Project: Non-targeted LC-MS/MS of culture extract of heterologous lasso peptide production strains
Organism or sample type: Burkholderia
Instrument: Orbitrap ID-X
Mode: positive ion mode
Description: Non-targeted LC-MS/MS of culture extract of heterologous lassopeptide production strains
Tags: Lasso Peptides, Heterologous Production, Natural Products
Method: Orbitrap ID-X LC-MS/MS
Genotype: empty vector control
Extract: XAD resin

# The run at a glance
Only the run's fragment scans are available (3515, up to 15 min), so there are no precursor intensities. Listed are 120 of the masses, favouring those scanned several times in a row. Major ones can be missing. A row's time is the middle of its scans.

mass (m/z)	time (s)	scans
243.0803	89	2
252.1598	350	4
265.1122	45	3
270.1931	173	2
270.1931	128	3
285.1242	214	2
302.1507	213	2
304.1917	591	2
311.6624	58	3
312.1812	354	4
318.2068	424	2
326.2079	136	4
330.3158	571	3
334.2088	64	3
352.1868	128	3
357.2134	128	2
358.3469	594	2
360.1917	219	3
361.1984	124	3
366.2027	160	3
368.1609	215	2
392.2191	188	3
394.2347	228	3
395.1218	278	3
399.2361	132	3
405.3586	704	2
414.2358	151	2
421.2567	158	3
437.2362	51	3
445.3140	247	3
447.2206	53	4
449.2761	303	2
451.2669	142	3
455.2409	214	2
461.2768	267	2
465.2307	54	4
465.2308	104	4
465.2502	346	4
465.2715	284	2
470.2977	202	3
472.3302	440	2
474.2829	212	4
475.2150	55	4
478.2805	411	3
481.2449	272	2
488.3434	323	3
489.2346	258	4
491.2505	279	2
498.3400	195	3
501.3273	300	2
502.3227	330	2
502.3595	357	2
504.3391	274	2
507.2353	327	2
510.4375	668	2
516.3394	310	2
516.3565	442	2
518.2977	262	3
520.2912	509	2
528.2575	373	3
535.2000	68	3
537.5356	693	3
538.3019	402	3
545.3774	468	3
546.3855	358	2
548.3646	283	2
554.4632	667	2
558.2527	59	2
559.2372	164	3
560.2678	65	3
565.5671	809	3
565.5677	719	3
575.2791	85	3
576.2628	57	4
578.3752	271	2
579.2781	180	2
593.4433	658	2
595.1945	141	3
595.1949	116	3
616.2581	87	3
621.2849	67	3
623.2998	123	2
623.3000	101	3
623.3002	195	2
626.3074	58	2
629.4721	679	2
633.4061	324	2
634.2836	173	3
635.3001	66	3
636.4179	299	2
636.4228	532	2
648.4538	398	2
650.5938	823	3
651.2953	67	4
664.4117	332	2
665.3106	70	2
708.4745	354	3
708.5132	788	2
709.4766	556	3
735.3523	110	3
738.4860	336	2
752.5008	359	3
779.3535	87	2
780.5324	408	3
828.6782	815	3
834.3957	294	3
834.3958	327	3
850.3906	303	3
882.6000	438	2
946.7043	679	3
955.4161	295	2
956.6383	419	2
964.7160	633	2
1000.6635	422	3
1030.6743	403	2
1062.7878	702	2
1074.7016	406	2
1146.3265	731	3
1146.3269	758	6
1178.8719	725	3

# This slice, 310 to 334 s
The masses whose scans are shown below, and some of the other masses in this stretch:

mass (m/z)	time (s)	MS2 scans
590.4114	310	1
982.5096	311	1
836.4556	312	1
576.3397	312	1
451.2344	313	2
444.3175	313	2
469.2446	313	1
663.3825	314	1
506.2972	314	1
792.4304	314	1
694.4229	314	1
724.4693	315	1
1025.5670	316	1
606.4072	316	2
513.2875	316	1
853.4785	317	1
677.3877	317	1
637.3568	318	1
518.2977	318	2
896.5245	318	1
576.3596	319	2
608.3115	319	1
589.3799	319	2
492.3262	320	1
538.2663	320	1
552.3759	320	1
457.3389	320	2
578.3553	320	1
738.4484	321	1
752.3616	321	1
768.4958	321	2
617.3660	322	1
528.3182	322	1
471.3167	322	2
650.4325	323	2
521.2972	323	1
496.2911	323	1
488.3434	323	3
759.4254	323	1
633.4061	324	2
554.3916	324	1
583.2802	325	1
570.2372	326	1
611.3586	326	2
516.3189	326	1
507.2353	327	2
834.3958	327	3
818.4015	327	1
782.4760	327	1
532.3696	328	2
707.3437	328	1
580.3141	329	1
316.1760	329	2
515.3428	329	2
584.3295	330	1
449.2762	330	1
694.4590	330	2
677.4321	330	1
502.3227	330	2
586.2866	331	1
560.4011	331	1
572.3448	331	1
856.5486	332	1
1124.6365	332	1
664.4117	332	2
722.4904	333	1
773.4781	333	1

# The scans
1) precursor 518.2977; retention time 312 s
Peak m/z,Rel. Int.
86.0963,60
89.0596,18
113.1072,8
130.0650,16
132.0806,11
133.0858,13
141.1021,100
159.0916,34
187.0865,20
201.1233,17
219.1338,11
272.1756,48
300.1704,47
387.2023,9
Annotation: C26H40N5O6+; most likely C26H39N5O6 as [M+H]+. No structure assigned. Confidence 1.00. Likely class: Polypeptides.
Fragment ions:
- 86.0963 C5H12N+
- 113.1072 C6H13N2+
- 130.0650 C9H8N+
- 132.0806 C9H10N+
- 141.1021 C7H13N2O+
- 159.0916 C10H11N2+
- 187.0865 C11H11N2O+
- 201.1233 C9H17N2O3+
- 219.1338 C9H19N2O4+
- 272.1756 C16H22N3O+
- 300.1704 C17H22N3O2+
- 387.2023 C20H27N4O4+ (C6H13NO2 lost)

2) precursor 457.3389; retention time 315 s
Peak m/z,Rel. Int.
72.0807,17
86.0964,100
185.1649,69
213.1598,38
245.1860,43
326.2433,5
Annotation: C23H45N4O5+; most likely C23H44N4O5 as [M+H]+. No structure assigned. Confidence 0.99.
Fragment ions:
- 72.0807 C4H10N+
- 86.0964 C5H12N+
- 185.1649 C10H21N2O+
- 213.1598 C11H21N2O2+
- 245.1860 C12H25N2O3+
- 326.2433 C17H32N3O3+ (C6H13NO2 lost)

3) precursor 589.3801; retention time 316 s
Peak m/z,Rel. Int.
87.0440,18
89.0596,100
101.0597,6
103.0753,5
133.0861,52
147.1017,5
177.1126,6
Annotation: Composition C27H57O13+; not identified further. Confidence 0.91. Likely class: Organooxygen compounds.
Fragment ions:
- 87.0440 C4H7O2+
- 89.0596 C4H9O2+
- 101.0597 C5H9O2+
- 103.0753 C5H11O2+
- 147.1017 C7H15O3+
- 177.1126 C8H17O4+

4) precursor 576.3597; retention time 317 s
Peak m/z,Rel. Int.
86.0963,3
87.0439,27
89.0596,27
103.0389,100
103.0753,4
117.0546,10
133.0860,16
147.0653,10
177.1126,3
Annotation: C25H54NO13+; most likely C25H50O13 as [M+NH4]+. No structure assigned. Confidence 0.99.
Fragment ions:
- 87.0439 C4H7O2+
- 89.0596 C4H9O2+
- 103.0389 C4H7O3+
- 103.0753 C5H11O2+
- 117.0546 C5H9O3+
- 147.0653 C6H11O4+

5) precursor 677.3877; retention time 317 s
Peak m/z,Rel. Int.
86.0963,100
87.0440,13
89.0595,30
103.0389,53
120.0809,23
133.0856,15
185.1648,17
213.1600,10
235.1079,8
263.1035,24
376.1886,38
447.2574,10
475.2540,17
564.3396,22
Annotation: Ion formula probably C33H53N6O9+. Confidence 0.57.
Fragment ions:
- 86.0963 C5H12N+
- 87.0440 C4H7O2+
- 103.0389 C4H7O3+
- 120.0809 C8H10N+
- 185.1648 C10H21N2O+
- 213.1600 C11H21N2O2+
- 235.1079 C12H15N2O3+
- 376.1886 C21H28O6+•
- 447.2574 C18H35N6O7+
- 475.2540 C24H35N4O6+
- 564.3396 C28H46N5O7+ (C5H7NO2 lost)

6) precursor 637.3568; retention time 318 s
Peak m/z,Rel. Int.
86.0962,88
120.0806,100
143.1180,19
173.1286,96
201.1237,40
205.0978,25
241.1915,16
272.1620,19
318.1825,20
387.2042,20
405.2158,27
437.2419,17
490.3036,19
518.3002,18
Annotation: C30H49N6O9+; most likely C30H48N6O9 as [M+H]+. No structure assigned. Confidence 0.70.
Fragment ions:
- 86.0962 C5H12N+
- 120.0806 C8H10N+
- 143.1180 C7H15N2O+
- 173.1286 C8H17N2O2+
- 201.1237 C9H17N2O3+
- 205.0978 C11H13N2O2+
- 241.1915 C13H25N2O2+
- 405.2158 C22H31NO6+•
- 437.2419 C23H35NO7+•
- 490.3036 C25H40N5O5+ (C5H9NO4 lost)
Structure candidates for C30H48N6O9 [M+H]+, most likely first:
- CCC(C)C(NC(=O)CNC(=O)C(CC(C)C)NC(=O)C(N)Cc1ccccc1)C(=O)NC(C(=O)NC(CO)C(=O)O)C(C)O (8%)
- CC(C)CC(N)C(=O)NC(CO)C(=O)NC(C)C(=O)NC(Cc1ccccc1)C(=O)NC(CO)C(=O)NC(CC(C)C)C(=O)O (in silico) (3%)
- not listed (89%)

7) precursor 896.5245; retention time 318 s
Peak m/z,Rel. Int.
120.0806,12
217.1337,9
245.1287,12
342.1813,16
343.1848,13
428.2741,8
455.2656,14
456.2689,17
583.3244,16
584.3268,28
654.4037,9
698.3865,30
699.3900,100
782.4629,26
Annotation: Ion formula probably C45H70N9O10+. Confidence 0.56.
Fragment ions:
- 120.0806 C8H10N+
- 217.1337 C13H17N2O+
- 245.1287 C14H17N2O2+
- 342.1813 C19H24N3O3+
- 343.1848 C12H23N8O4+
- 428.2741 C17H34N9O4+
- 698.3865 C35H52N7O8+ (C10H18N2O2 lost)
- 782.4629 C44H60N7O6+

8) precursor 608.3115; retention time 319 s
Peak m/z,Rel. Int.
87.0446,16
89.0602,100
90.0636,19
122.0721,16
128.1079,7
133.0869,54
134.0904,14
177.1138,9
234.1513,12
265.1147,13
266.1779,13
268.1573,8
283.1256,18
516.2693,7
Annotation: Small ions: 89.0602 C4H9O2+, 87.0446 C4H7O2+.

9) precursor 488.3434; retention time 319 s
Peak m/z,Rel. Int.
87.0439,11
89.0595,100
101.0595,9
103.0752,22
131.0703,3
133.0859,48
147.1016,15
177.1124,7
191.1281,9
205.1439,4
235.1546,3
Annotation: C22H50NO10+; most likely C22H46O10 as [M+NH4]+. No structure assigned. Confidence 0.97.
Fragment ions:
- 87.0439 C4H7O2+
- 89.0595 C4H9O2+
- 101.0595 C5H9O2+
- 103.0752 C5H11O2+
- 147.1016 C7H15O3+
- 177.1124 C8H17O4+
- 191.1281 C9H19O4+
Structure candidates for C22H46O10 [M+NH4]+, most likely first:
- CCCOCCOCCOCCOCCOCCOCCOCCOCCOCCOC (28%)
- COCCOCCOCCOCCOCCOCCOCCOCCOCCOC(C)C (11%)
- not listed (61%)

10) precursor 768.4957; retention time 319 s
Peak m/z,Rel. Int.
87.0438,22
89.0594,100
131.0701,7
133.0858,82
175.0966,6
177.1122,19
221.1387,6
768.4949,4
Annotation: C34H74NO17+; most likely C34H70O17 as [M+NH4]+. No structure assigned. Confidence 0.90. Likely class: Organooxygen compounds.
Fragment ions:
- 87.0438 C4H7O2+
- 89.0594 C4H9O2+
- 131.0701 C6H11O3+
- 175.0966 C8H15O4+
- 177.1122 C8H17O4+
- 221.1387 C10H21O5+
- 768.4949 precursor
Structure candidates for C34H70O17 [M+NH4]+, most likely first:
- CCC(CO)(COCCOCCOCCOCCOCCOCCOCCO)COCCOCCOCCOCCOCCOCCOCCO (in silico) (7%)
- CCC(COCCOCCOCCOCCO)(COCCOCCOCCOCCOCCO)COCCOCCOCCOCCOCCO (in silico) (4%)
- not listed (89%)

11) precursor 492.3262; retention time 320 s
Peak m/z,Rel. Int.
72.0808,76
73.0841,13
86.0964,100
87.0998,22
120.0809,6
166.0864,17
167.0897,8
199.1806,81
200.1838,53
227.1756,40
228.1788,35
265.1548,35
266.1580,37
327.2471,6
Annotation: Small ions: 120.0809 C8H10N+, 86.0964 C5H12N+, 72.0808 C4H10N+. Formula candidates: C27H46N3O3S+, score 0.28.

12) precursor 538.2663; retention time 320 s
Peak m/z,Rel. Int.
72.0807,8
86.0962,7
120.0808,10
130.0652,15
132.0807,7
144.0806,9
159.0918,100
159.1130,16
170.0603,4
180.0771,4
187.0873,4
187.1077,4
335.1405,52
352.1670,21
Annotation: C28H36N5O6+; most likely C28H35N5O6 as [M+H]+. No structure assigned. Confidence 0.99. Likely class: Polypeptides.
Fragment ions:
- 72.0807 C4H10N+
- 86.0962 C5H12N+
- 120.0808 C8H10N+
- 130.0652 C9H8N+
- 132.0807 C9H10N+
- 144.0806 C10H10N+
- 159.0918 C10H11N2+
- 159.1130 C7H15N2O2+
- 170.0603 C11H8NO+
- 187.0873 C11H11N2O+
Structure candidates for C28H35N5O6 [M+H]+, most likely first:
- CC(C)C(NC(=O)C(N)CO)C(=O)NC(Cc1c[nH]c2ccccc12)C(=O)NC(Cc1ccccc1)C(=O)O (in silico) (19%)
- CC(C)C(N)C(=O)NC(CO)C(=O)NC(Cc1c[nH]c2ccccc12)C(=O)NC(Cc1ccccc1)C(=O)O (in silico) (5%)
- not listed (76%)

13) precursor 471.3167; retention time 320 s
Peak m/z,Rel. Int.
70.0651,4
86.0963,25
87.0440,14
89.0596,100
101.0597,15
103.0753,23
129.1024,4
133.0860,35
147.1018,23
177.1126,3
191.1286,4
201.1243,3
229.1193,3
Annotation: Elutes with scan 9, and the two masses fit one molecule, C22H46O10, as [M+NH4]+ there and [M+H]+ here. From this scan alone: Small ions: 147.1018 C7H15O3+, 103.0753 C5H11O2+, 101.0597 C5H9O2+, 89.0596 C4H9O2+, 87.0440 C4H7O2+, 86.0963 C5H12N+.

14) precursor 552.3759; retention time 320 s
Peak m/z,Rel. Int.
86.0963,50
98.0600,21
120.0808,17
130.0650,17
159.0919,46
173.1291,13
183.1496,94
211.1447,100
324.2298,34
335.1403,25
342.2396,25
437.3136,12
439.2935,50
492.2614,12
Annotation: Ion formula probably C28H50N5O6+. Confidence 0.57.
Fragment ions:
- 86.0963 C5H12N+
- 98.0600 C5H8NO+
- 120.0808 C8H10N+
- 130.0650 C9H8N+
- 159.0919 C10H11N2+
- 173.1291 C8H17N2O2+
- 183.1496 C10H19N2O+
- 211.1447 C11H19N2O2+
- 324.2298 C19H32O4+•
- 342.2396 C17H32N3O4+
Structure candidates for C28H49N5O6 [M+H]+, most likely first:
- CCC(C)C(N)C(=O)N1CCCC1C(=O)NC(C(=O)N1CCCC1C(=O)NC(C(=O)O)C(C)CC)C(C)CC (in silico) (11%)
- not listed (89%)

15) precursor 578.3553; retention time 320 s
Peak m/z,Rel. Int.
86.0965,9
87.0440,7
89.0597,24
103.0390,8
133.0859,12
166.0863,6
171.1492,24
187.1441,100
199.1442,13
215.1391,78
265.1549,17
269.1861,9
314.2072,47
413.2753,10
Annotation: Ion formula probably C29H48N5O7+. Confidence 0.81.
Fragment ions:
- 86.0965 C5H12N+
- 87.0440 C4H7O2+
- 103.0390 C4H7O3+
- 166.0863 C9H12NO2+
- 171.1492 C9H19N2O+
- 187.1441 C9H19N2O2+
- 199.1442 C10H19N2O2+
- 215.1391 C10H19N2O3+
- 265.1549 C14H21N2O3+
- 269.1861 C14H25N2O3+
- 314.2072 C15H28N3O4+
- 413.2753 C20H37N4O5+ (C9H11NO2 lost)
Structure candidates for C29H47N5O7 [M+H]+, most likely first:
- CCC(C)C(N)C(=O)NC(C(=O)NC(C(=O)NC(C(=O)NC(Cc1ccccc1)C(=O)O)C(C)C)C(C)C)C(C)O (in silico) (8%)
- CC(C)CC(N)C(=O)NC(C(=O)NC(C(=O)NC(Cc1ccccc1)C(=O)NC(C(=O)O)C(C)C)C(C)C)C(C)O (in silico) (3%)
- not listed (89%)

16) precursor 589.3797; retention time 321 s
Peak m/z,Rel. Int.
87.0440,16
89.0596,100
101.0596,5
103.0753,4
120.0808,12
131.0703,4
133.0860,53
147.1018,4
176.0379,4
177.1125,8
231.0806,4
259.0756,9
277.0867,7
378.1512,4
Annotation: Small ions: 120.0808 C8H10N+, 101.0596 C5H9O2+, 89.0596 C4H9O2+, 87.0440 C4H7O2+. Formula candidates: C28H53N4O9+, score 0.11.

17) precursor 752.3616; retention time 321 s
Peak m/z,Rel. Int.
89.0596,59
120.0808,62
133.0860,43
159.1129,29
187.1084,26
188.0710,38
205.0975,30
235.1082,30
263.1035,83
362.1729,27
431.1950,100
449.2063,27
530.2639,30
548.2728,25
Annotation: Small ions: 159.1129 C7H15N2O2+, 120.0808 C8H10N+, 89.0596 C4H9O2+.

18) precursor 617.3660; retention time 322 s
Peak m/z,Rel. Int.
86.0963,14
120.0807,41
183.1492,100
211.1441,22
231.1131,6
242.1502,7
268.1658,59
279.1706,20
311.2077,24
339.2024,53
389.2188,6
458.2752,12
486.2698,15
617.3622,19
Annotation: C31H49N6O7+; most likely C31H48N6O7 as [M+H]+. No structure assigned. Confidence 0.86. Likely class: Polypeptides. A better scan would help confirm this.
Fragment ions:
- 86.0963 C5H12N+
- 120.0807 C8H10N+
- 183.1492 C10H19N2O+
- 211.1441 C11H19N2O2+
- 231.1131 C13H15N2O2+
- 242.1502 C11H20N3O3+
- 268.1658 C13H22N3O3+
- 279.1706 C15H23N2O3+
- 339.2024 C16H27N4O4+
- 389.2188 C20H29N4O4+
- 458.2752 C24H36N5O4+ (C7H13NO3 lost)
- 486.2698 C25H36N5O5+ (C6H13NO2 lost)
- 617.3622 precursor

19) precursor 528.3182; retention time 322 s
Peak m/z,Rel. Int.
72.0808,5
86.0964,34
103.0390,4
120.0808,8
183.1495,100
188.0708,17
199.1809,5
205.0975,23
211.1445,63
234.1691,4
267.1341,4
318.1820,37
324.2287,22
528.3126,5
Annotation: C28H42N5O5+; most likely C28H41N5O5 as [M+H]+. No structure assigned. Confidence 0.81.
Fragment ions:
- 72.0808 C4H10N+
- 86.0964 C5H12N+
- 103.0390 C4H7O3+
- 120.0808 C8H10N+
- 183.1495 C10H19N2O+
- 188.0708 C11H10NO2+
- 199.1809 C11H23N2O+
- 205.0975 C11H13N2O2+
- 211.1445 C11H19N2O2+
- 267.1341 C13H19N2O4+
- 318.1820 C17H24N3O3+
- 324.2287 C17H30N3O3+
- 528.3126 precursor

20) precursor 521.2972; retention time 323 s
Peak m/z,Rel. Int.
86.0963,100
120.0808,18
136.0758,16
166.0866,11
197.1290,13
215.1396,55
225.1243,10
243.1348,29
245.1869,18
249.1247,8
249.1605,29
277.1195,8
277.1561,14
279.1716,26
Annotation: C26H41N4O7+; most likely C26H40N4O7 as [M+H]+. No structure assigned. Confidence 0.89.
Fragment ions:
- 86.0963 C5H12N+
- 120.0808 C8H10N+
- 136.0758 C8H10NO+
- 166.0866 C9H12NO2+
- 197.1290 C10H17N2O2+
- 215.1396 C10H19N2O3+
- 225.1243 C11H17N2O3+
- 243.1348 C11H19N2O4+
- 245.1869 C12H25N2O3+
- 249.1605 C14H21N2O2+

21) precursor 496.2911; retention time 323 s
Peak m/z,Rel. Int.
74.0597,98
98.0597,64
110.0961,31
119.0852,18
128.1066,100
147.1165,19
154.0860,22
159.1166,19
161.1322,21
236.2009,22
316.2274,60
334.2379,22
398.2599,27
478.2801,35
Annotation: Composition C26H42NO8+; not identified further. Confidence 0.99.
Fragment ions:
- 74.0597 C3H8NO+
- 98.0597 C5H8NO+
- 110.0961 C7H12N+
- 119.0852 C9H11+
- 128.1066 C7H14NO+
- 147.1165 C11H15+
- 154.0860 C8H12NO2+
- 159.1166 C12H15+
- 161.1322 C12H17+
- 236.2009 C15H26NO+
- 316.2274 C20H30NO2+ (C6H12O6 lost)
- 334.2379 C20H32NO3+ (C6H10O5 lost)
- 478.2801 C26H40NO7+ (H2O lost)

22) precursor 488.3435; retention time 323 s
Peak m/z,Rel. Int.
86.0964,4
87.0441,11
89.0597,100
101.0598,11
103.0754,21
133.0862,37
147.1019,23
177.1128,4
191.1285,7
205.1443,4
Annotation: C22H50NO10+; most likely C22H46O10 as [M+NH4]+. No structure assigned. Confidence 0.97.
Fragment ions:
- 87.0441 C4H7O2+
- 89.0597 C4H9O2+
- 101.0598 C5H9O2+
- 103.0754 C5H11O2+
- 147.1019 C7H15O3+
- 191.1285 C9H19O4+
Structure candidates for C22H46O10 [M+NH4]+, most likely first:
- CCCOCCOCCOCCOCCOCCOCCOCCOCCOCCOC (28%)
- COCCOCCOCCOCCOCCOCCOCCOCCOCCOC(C)C (11%)
- not listed (61%)

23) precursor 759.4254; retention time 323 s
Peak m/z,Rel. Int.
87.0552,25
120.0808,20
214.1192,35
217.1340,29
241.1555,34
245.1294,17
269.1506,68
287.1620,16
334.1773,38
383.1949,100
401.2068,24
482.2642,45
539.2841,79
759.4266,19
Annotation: Small ions: 120.0808 C8H10N+, 87.0552 C3H7N2O+.

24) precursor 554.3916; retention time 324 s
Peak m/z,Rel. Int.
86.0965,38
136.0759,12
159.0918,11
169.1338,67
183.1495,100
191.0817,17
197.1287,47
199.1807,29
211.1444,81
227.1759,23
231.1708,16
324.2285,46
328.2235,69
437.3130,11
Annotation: C28H52N5O6+; most likely C28H51N5O6 as [M+H]+. No structure assigned. Confidence 0.94. Likely class: Polypeptides.
Fragment ions:
- 86.0965 C5H12N+
- 136.0759 C8H10NO+
- 159.0918 C10H11N2+
- 169.1338 C9H17N2O+
- 183.1495 C10H19N2O+
- 191.0817 C10H11N2O2+
- 197.1287 C10H17N2O2+
- 199.1807 C11H23N2O+
- 211.1444 C11H19N2O2+
- 227.1759 C12H23N2O2+
- 231.1708 C11H23N2O3+
- 324.2285 C17H30N3O3+
- 328.2235 C16H30N3O4+
- 437.3130 C23H41N4O4+ (C5H11NO2 lost)

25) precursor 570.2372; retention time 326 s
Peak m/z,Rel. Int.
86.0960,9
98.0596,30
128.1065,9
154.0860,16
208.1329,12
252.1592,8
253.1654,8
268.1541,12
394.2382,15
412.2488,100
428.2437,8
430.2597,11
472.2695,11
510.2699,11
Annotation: Composition C27H40NO10S+; not identified further. Confidence 1.00.
Fragment ions:
- 86.0960 C5H12N+
- 98.0596 C5H8NO+
- 128.1065 C7H14NO+
- 154.0860 C8H12NO2+
- 208.1329 C12H18NO2+
- 252.1592 C14H22NO3+
- 253.1654 C11H25O6+
- 268.1541 C14H22NO4+
- 394.2382 C25H32NO3+
- 412.2488 C25H34NO4+ (C2H6O6S lost)
- 428.2437 C25H34NO5+ (C2H6O5S lost)
- 430.2597 C25H36NO5+ (C2H4O5S lost)
- 472.2695 C27H38NO6+ (H2O4S lost)
- 510.2699 C26H40NO9+ (COS lost)

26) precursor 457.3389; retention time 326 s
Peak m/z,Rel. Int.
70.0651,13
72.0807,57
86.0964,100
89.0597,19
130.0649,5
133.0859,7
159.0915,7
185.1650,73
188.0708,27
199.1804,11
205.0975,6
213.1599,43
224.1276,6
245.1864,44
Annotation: C23H45N4O5+; most likely C23H44N4O5 as [M+H]+. No structure assigned. Confidence 0.95.
Fragment ions:
- 70.0651 C4H8N+
- 72.0807 C4H10N+
- 86.0964 C5H12N+
- 130.0649 C9H8N+
- 159.0915 C10H11N2+
- 185.1650 C10H21N2O+
- 188.0708 C11H10NO2+
- 199.1804 C11H23N2O+
- 205.0975 C11H13N2O2+
- 213.1599 C11H21N2O2+
- 224.1276 C12H18NO3+
- 245.1864 C12H25N2O3+

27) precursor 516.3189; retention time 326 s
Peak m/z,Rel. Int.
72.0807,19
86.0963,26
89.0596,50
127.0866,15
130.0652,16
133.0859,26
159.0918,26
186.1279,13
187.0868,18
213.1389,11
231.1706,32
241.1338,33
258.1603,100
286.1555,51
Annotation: C27H42N5O5+; most likely C27H41N5O5 as [M+H]+. No structure assigned. Confidence 0.75. Likely class: Polypeptides.
Fragment ions:
- 72.0807 C4H10N+
- 86.0963 C5H12N+
- 127.0866 C6H11N2O+
- 130.0652 C9H8N+
- 159.0918 C10H11N2+
- 186.1279 C13H16N+
- 187.0868 C11H11N2O+
- 213.1389 C14H17N2+
- 231.1706 C11H23N2O3+
- 241.1338 C15H17N2O+
- 258.1603 C15H20N3O+
- 286.1555 C16H20N3O2+

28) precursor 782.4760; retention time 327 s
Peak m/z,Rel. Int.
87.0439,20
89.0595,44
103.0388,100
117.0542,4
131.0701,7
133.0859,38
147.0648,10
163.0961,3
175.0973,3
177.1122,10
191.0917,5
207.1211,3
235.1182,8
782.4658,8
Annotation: C34H72NO18+; most likely C34H68O18 as [M+NH4]+. No structure assigned. Confidence 0.94.
Fragment ions:
- 87.0439 C4H7O2+
- 89.0595 C4H9O2+
- 103.0388 C4H7O3+
- 131.0701 C6H11O3+
- 147.0648 C6H11O4+
- 177.1122 C8H17O4+
- 191.0917 C8H15O5+
- 235.1182 C10H19O6+
- 782.4658 precursor

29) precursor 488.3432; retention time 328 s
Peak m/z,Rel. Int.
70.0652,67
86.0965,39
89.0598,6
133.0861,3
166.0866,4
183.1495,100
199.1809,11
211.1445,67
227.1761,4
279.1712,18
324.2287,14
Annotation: Composition C22H50NO10+; not identified further. A better scan would help confirm this. Some main peaks are unassigned, so the spectrum may be mixed.

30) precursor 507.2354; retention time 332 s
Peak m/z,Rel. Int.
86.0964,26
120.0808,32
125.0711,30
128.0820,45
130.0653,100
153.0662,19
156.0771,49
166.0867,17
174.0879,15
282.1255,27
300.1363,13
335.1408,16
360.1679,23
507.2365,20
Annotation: Small ions: 166.0867 C9H12NO2+, 156.0771 C6H10N3O2+, 153.0662 C7H9N2O2+, 130.0653 C9H8N+, 128.0820 C5H10N3O+, 125.0711 C6H9N2O+, 120.0808 C8H10N+, 86.0964 C5H12N+.

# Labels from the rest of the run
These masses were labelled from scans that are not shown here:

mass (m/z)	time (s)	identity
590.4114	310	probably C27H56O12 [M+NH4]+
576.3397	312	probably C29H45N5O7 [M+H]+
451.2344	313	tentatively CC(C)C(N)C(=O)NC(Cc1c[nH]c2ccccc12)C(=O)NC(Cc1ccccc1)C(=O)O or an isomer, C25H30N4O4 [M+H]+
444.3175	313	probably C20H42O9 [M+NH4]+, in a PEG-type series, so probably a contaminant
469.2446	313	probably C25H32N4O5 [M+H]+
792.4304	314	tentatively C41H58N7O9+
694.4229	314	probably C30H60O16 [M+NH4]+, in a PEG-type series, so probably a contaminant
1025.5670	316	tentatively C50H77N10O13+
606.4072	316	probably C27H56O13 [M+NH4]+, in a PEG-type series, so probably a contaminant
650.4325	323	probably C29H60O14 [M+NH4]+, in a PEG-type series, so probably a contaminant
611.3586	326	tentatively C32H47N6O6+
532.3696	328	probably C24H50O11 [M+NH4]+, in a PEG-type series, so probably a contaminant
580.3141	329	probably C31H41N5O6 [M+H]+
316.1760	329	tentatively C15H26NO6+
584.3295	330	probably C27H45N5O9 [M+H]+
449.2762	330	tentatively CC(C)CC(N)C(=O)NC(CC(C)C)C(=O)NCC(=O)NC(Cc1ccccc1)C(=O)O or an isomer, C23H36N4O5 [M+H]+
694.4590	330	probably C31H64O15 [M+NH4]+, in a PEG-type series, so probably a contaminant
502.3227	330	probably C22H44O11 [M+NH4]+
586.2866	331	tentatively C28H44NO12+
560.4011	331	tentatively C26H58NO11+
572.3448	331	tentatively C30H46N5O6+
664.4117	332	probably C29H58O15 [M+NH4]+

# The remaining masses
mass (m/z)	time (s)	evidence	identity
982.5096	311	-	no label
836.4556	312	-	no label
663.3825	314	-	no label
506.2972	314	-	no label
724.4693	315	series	probably a PEG-type polymer or detergent, one of a series 44.026 Da apart in neutral mass
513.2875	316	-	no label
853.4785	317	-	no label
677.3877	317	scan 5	tentatively C33H53N6O9+
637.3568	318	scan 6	probably C30H48N6O9 [M+H]+
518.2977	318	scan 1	probably C26H39N5O6 [M+H]+
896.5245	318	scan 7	tentatively C45H70N9O10+
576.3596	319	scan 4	probably C25H50O13 [M+NH4]+
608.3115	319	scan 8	no label
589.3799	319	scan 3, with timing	probably [M+H]+ of the molecule that gives 606.4072 (C27H56O13), in a PEG-type series, so probably a contaminant
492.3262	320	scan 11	no label
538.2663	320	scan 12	probably C28H35N5O6 [M+H]+
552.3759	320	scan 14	tentatively C28H50N5O6+
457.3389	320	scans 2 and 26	probably C23H44N4O5 [M+H]+
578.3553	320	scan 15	tentatively C29H48N5O7+
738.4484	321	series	probably a PEG-type polymer or detergent, one of a series 44.026 Da apart in neutral mass
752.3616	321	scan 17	no label
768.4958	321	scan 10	probably C34H70O17 [M+NH4]+, in a PEG-type series, so probably a contaminant
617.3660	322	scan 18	probably C31H48N6O7 [M+H]+
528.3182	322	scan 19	probably C28H41N5O5 [M+H]+
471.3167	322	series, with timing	probably [M+H]+ of the molecule that gives 488.3434 (C22H46O10), in a PEG-type series, so probably a contaminant
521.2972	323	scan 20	probably C26H40N4O7 [M+H]+
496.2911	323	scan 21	C26H42NO8+
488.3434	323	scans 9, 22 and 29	probably C22H46O10 [M+NH4]+, in a PEG-type series, so probably a contaminant
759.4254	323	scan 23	no label
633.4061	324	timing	probably [M+H]+ of the molecule that gives 650.4325 (C29H60O14), in a PEG-type series, so probably a contaminant
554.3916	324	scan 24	probably C28H51N5O6 [M+H]+
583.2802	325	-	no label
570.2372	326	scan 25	C27H40NO10S+
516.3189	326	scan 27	probably C27H41N5O5 [M+H]+
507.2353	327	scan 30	no label
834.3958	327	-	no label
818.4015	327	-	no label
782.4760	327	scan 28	probably C34H68O18 [M+NH4]+, in a PEG-type series, so probably a contaminant
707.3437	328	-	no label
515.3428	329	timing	probably [M+H]+ of the molecule that gives 532.3696 (C24H50O11), in a PEG-type series, so probably a contaminant
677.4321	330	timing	probably [M+H]+ of the molecule that gives 694.4590 (C31H64O15), in a PEG-type series, so probably a contaminant
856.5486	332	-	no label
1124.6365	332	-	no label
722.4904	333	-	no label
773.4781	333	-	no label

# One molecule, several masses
- At 316 s, 2 masses probably come from one molecule, C27H56O13, in a PEG-type series, so probably a contaminant: 606.4072 [M+NH4]+ and 589.3799 [M+H]+.
- At 323 s, 2 masses probably come from one molecule, C29H60O14, in a PEG-type series, so probably a contaminant: 650.4325 [M+NH4]+ and 633.4061 [M+H]+.
- At 323 s, 2 masses probably come from one molecule, C22H46O10, in a PEG-type series, so probably a contaminant: 488.3434 [M+NH4]+ and 471.3167 [M+H]+.
- At 328 s, 2 masses probably come from one molecule, C24H50O11, in a PEG-type series, so probably a contaminant: 532.3696 [M+NH4]+ and 515.3428 [M+H]+.
- At 330 s, 2 masses probably come from one molecule, C31H64O15, in a PEG-type series, so probably a contaminant: 694.4590 [M+NH4]+ and 677.4321 [M+H]+.